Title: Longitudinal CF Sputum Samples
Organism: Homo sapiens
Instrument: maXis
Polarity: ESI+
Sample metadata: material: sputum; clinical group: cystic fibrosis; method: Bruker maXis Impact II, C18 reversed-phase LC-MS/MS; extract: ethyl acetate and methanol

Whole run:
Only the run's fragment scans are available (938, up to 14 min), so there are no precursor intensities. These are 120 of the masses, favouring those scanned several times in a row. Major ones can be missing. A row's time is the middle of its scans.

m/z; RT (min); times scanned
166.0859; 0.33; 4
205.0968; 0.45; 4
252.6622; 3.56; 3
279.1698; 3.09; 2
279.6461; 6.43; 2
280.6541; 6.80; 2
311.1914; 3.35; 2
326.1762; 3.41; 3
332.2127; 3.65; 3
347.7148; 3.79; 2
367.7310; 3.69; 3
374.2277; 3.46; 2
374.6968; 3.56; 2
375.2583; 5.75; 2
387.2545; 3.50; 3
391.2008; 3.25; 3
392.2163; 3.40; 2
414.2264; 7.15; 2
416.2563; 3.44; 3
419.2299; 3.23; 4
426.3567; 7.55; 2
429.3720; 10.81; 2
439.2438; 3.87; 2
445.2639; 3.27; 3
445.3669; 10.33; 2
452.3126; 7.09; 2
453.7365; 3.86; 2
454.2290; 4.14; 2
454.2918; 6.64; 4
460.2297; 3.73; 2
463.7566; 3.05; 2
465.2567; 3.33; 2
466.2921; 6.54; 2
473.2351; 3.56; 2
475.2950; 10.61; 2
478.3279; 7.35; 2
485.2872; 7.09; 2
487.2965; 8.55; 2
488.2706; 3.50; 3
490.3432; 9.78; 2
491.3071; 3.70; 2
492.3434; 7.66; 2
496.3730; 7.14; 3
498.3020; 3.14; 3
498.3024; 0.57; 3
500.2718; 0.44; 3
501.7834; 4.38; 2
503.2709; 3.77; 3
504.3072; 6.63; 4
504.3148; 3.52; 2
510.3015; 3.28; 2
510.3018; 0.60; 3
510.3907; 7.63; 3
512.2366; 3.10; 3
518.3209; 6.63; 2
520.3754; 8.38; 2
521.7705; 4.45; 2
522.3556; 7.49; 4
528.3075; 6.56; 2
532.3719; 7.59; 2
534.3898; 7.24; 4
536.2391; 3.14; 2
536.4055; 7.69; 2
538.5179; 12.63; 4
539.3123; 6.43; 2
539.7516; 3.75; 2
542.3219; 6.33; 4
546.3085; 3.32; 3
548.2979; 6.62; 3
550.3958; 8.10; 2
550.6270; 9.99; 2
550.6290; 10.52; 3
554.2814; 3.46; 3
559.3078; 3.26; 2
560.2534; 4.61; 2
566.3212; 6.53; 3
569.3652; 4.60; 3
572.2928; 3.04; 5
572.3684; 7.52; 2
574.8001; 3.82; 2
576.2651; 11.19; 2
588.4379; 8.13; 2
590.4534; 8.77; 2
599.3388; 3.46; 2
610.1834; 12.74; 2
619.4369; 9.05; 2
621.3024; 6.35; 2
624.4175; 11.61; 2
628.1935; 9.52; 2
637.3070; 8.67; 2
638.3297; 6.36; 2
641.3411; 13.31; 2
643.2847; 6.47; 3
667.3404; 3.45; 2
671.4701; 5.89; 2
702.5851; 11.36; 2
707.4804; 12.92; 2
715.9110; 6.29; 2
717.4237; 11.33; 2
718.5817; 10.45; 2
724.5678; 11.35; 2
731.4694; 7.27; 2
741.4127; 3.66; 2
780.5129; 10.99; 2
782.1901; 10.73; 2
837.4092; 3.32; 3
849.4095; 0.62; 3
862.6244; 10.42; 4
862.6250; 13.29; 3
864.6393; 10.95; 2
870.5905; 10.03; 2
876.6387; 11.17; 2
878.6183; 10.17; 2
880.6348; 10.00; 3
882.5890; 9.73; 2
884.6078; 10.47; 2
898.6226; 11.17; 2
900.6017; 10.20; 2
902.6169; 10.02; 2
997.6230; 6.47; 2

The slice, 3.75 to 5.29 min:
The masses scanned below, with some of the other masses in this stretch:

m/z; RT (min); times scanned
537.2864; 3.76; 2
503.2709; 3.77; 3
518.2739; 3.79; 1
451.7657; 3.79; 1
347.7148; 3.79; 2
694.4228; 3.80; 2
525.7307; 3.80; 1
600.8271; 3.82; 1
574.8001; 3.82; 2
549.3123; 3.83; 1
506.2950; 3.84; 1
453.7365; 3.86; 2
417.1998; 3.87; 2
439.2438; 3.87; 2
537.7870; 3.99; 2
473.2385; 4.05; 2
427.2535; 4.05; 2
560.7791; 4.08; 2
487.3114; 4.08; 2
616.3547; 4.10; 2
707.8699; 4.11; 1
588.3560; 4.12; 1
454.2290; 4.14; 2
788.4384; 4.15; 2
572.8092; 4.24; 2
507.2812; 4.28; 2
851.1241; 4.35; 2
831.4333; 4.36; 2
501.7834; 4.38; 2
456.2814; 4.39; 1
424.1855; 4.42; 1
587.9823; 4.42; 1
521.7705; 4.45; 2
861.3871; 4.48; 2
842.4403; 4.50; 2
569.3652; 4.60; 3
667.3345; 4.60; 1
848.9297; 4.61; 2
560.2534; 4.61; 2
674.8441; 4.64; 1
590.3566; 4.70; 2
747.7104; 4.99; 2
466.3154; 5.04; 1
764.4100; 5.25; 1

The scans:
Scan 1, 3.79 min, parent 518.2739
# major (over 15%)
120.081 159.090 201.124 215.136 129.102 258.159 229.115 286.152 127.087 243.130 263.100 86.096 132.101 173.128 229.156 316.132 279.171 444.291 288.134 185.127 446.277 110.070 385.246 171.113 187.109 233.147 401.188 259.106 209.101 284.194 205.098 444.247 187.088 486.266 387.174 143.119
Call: Low-mass fragments fit 173.128 C8H17N2O2+, 171.113 C8H15N2O2+, 132.101 C6H14NO2+, 129.102 C6H13N2O+, 86.096 C5H12N+. Commonly read as 86.096 (leucine or isoleucine immonium), though other structures fit.

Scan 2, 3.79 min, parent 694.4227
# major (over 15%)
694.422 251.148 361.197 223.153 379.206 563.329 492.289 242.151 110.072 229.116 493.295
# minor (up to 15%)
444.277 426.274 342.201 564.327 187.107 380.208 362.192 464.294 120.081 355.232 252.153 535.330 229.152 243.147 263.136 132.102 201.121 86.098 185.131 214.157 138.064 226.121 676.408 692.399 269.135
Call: Ion C32H56N9O8+, likely [M+H]+ of C32H55N9O8; structure open.
Peak formulas, by exact mass:
694.422 C32H56N9O8+ precursor
535.330 C22H45N7O8+•
492.289 C18H38N9O7+
444.277 C15H38N7O8+
426.274 C25H36N3O3+
342.201 C16H28N3O5+
269.135 C10H17N6O3+
263.136 C10H15N8O+
251.148 C11H23O6+
243.147 C13H17N5+•
229.116 C8H15N5O3+•
226.121 C13H14N4+•
223.153 C10H23O5+
187.107 C8H15N2O3+
132.102 C6H14NO2+
120.081 C8H10N+
110.072 C5H8N3+

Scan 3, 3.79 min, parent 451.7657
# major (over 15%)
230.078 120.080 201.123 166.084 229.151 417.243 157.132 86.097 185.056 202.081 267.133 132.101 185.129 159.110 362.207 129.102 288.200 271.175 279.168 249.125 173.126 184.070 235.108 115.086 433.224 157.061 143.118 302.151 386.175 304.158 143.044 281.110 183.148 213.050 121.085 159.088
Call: Low-mass fragments fit 129.102 C6H13N2O+, 120.080 C8H10N+, 115.086 C5H11N2O+. Commonly read as 120.080 (phenylalanine immonium), though other structures fit.

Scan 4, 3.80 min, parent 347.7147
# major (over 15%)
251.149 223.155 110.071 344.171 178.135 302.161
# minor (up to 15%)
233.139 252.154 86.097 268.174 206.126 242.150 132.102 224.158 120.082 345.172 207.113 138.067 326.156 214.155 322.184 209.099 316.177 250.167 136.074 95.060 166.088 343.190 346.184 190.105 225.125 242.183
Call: Low-mass fragments fit 132.102 C6H14NO2+, 110.071 C5H8N3+, 86.097 C5H12N+. Commonly read as 110.071 (histidine immonium), though other structures fit.

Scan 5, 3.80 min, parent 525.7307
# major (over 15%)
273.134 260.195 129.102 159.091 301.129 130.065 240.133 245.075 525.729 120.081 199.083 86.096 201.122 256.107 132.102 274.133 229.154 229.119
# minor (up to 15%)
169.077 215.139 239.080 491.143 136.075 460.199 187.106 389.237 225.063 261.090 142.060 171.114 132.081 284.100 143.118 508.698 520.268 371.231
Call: Low-mass fragments fit 159.091 C10H11N2+, 143.118 C7H15N2O+, 132.102 C6H14NO2+, 132.081 C9H10N+, 130.065 C9H8N+, 129.102 C6H13N2O+, 120.081 C8H10N+, 86.096 C5H12N+. Commonly read as 159.091 (tryptophan immonium), 130.065 (indole methylene), 120.081 (phenylalanine immonium), though other structures fit.

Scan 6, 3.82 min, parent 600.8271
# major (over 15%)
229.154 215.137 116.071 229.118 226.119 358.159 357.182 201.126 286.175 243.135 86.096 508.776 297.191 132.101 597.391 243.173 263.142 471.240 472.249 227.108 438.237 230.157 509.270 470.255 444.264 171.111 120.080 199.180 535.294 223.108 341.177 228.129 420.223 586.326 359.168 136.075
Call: Low-mass fragments fit 136.075 C8H10NO+, 132.101 C6H14NO2+, 120.080 C8H10N+, 86.096 C5H12N+. Commonly read as 136.075 (tyrosine immonium), 120.080 (phenylalanine immonium), 86.096 (leucine or isoleucine immonium), though other structures fit.

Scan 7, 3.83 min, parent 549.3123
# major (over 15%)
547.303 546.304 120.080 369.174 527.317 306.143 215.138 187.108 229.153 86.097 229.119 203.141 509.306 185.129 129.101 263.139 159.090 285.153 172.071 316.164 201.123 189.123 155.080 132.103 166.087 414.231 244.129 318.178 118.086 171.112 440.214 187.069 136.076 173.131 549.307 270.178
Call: Low-mass fragments fit 172.071 C6H10N3O3+, 120.080 C8H10N+, 118.086 C5H12NO2+. Commonly read as 120.080 (phenylalanine immonium), though other structures fit.

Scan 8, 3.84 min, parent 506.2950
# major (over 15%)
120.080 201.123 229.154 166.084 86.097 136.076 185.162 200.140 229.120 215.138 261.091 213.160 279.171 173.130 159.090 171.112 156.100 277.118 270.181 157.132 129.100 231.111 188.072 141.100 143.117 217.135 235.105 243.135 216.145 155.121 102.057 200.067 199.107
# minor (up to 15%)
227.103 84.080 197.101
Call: Best ion formula, uncertain: C25H40N5O6+. A better scan would help confirm this.
Peak formulas, by exact mass:
279.171 C15H23N2O3+
277.118 C14H17N2O4+
270.181 C13H24N3O3+
261.091 C18H13O2+
243.135 C14H17N3O+•
231.111 C11H13N5O+•
229.154 C11H21N2O3+
229.120 C13H15N3O+•
227.103 C10H15N2O4+
216.145 C8H18N5O2+
215.138 C10H19N2O3+
201.123 C9H17N2O3+
199.107 C9H15N2O3+
197.101 C7H17O6+
171.112 C8H15N2O2+
159.090 C10H11N2+
143.117 C7H15N2O+
120.080 C8H10N+
86.097 C5H12N+
84.080 C5H10N+

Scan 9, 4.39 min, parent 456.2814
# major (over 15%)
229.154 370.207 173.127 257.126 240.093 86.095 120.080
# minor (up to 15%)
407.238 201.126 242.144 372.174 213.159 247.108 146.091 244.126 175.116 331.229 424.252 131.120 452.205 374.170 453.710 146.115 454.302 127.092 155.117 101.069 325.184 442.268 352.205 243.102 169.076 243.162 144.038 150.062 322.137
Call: Low-mass fragments fit 169.076 C11H9N2+, 155.117 C8H15N2O+, 120.080 C8H10N+. Commonly read as 120.080 (phenylalanine immonium), though other structures fit.

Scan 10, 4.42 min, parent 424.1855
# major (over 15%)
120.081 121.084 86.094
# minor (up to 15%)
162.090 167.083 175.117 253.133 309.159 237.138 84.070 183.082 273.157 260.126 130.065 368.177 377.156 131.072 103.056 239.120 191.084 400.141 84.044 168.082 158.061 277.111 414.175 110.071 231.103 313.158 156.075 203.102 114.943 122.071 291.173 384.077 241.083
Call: Ion C23H26N3O5+, likely [M+H]+ of C23H25N3O5; structure open.
Peak formulas, by exact mass:
309.159 C19H21N2O2+
291.173 C21H23O+
253.133 C16H17N2O+
237.138 C16H17N2+
203.102 C8H15N2O4+
162.090 C10H12NO+
130.065 C9H8N+
122.071 C6H8N3+
120.081 C8H10N+
110.071 C5H8N3+
84.044 C4H6NO+

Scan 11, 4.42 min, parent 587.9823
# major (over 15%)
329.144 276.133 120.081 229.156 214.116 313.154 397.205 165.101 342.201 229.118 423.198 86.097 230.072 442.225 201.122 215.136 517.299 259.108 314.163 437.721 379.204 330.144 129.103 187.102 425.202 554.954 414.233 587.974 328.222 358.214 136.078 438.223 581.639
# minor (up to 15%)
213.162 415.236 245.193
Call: Low-mass fragments fit 120.081 C8H10N+, 86.097 C5H12N+. Commonly read as 120.081 (phenylalanine immonium), 86.097 (leucine or isoleucine immonium), though other structures fit.

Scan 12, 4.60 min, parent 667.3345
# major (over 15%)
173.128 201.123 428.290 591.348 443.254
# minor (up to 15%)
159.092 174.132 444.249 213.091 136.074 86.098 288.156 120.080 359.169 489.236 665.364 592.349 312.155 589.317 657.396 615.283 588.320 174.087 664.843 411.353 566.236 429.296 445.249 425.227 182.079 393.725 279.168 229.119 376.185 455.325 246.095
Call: Low-mass fragments fit 174.087 C6H12N3O3+, 120.080 C8H10N+.

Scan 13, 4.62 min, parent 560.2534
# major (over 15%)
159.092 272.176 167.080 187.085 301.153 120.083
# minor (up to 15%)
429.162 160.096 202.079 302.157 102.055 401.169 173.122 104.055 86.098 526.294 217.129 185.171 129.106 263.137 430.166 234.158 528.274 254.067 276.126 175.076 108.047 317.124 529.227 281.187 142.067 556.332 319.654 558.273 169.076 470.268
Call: Ion C27H38N5O6S+, likely [M+H]+ of C27H37N5O6S; structure open. A better scan would help confirm this.
Peak formulas, by exact mass:
429.162 C26H25N2O2S+
317.124 C15H17N4O4+
302.157 C18H24NOS+
272.176 C16H22N3O+
254.067 C12H8N5O2+
217.129 C8H17N4O3+
187.085 C9H9N5+•
169.076 C11H9N2+
167.080 C8H11N2O2+
159.092 C10H11N2+
108.047 C3H10NOS+
102.055 C4H8NO2+

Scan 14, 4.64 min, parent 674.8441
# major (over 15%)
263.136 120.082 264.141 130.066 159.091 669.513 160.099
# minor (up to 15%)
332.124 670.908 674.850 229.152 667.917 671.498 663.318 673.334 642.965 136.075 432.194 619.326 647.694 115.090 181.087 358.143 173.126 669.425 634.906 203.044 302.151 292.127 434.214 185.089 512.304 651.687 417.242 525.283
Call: Low-mass fragments fit 159.091 C10H11N2+, 136.075 C8H10NO+. Commonly read as 159.091 (tryptophan immonium), though other structures fit.

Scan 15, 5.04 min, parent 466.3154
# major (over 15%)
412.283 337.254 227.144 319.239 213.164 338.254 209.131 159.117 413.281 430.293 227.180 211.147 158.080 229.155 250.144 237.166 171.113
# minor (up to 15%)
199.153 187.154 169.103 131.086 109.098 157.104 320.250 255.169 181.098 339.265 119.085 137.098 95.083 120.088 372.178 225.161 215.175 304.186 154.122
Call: The ion is C26H44NO6+. A better scan would help confirm this.

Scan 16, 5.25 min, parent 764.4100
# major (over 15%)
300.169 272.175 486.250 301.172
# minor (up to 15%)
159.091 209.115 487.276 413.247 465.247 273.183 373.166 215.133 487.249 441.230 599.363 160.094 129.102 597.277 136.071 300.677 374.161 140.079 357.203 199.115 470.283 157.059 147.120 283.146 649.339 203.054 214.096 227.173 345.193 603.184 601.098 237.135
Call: Ion C43H54N7O6+, likely [M+H]+ of C43H53N7O6; structure open.
Peak formulas, by exact mass:
487.276 C25H37N5O5+•
470.283 C35H36N+
441.230 C32H29N2+
413.247 C29H33O2+
374.161 C21H20N5O2+
373.166 C22H21N4O2+
300.169 C17H22N3O2+
283.146 C22H19+
272.175 C16H22N3O+
209.115 C8H13N6O+
203.054 C8H11O6+
159.091 C10H11N2+
136.071 C3H10N3O3+
129.102 C6H13N2O+
Ranked candidates for C43H53N7O6 [M+H]+:
CCC(C)C(NC(=O)C(N)Cc1c[nH]c2ccccc12)C(=O)NC(Cc1c[nH]c2ccccc12)C(=O)NC(CC(C)C)C(=O)NC(Cc1ccccc1)C(=O)O (in silico): 9%
CCC(C)C(NC(=O)C(N)Cc1c[nH]c2ccccc12)C(=O)NC(Cc1ccccc1)C(=O)NC(CC(C)C)C(=O)NC(Cc1c[nH]c2ccccc12)C(=O)O (in silico): 4%
CC(C)CC(NC(=O)C(CC(C)C)NC(=O)C(Cc1c[nH]c2ccccc12)NC(=O)C(Cc1ccccc1)NC(=O)C(N)Cc1c[nH]c2ccccc12)C(=O)O: 4%
none of these: 83%

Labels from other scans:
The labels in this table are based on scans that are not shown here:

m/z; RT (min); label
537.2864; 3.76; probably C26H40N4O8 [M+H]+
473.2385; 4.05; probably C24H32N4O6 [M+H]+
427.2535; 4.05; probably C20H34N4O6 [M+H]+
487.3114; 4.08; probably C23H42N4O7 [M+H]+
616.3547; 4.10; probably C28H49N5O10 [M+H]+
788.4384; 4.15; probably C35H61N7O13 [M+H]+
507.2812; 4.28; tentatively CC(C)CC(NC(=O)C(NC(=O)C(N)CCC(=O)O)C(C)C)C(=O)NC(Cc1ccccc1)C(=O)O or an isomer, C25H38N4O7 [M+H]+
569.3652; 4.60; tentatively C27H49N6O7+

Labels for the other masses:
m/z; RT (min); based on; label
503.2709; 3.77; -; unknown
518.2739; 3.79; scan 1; unknown
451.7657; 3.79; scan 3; unknown
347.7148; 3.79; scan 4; unknown
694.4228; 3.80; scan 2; probably C32H55N9O8 [M+H]+
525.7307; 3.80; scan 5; unknown
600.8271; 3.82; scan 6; unknown
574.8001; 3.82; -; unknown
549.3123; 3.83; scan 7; unknown
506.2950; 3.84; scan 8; tentatively C25H40N5O6+
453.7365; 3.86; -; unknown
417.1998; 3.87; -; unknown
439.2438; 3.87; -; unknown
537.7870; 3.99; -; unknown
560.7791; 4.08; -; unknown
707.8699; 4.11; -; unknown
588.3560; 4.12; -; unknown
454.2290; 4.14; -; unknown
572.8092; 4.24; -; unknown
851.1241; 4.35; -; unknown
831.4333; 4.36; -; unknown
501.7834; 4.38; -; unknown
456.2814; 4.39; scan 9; unknown
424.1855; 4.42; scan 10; probably C23H25N3O5 [M+H]+
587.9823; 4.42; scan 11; unknown
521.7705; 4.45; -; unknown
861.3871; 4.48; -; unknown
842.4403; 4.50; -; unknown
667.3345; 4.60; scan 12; unknown
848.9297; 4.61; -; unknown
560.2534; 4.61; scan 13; probably C27H37N5O6S [M+H]+
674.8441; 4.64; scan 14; unknown
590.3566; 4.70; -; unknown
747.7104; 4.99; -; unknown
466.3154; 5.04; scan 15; probably C26H44NO6+
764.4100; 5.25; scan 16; probably C43H53N7O6 [M+H]+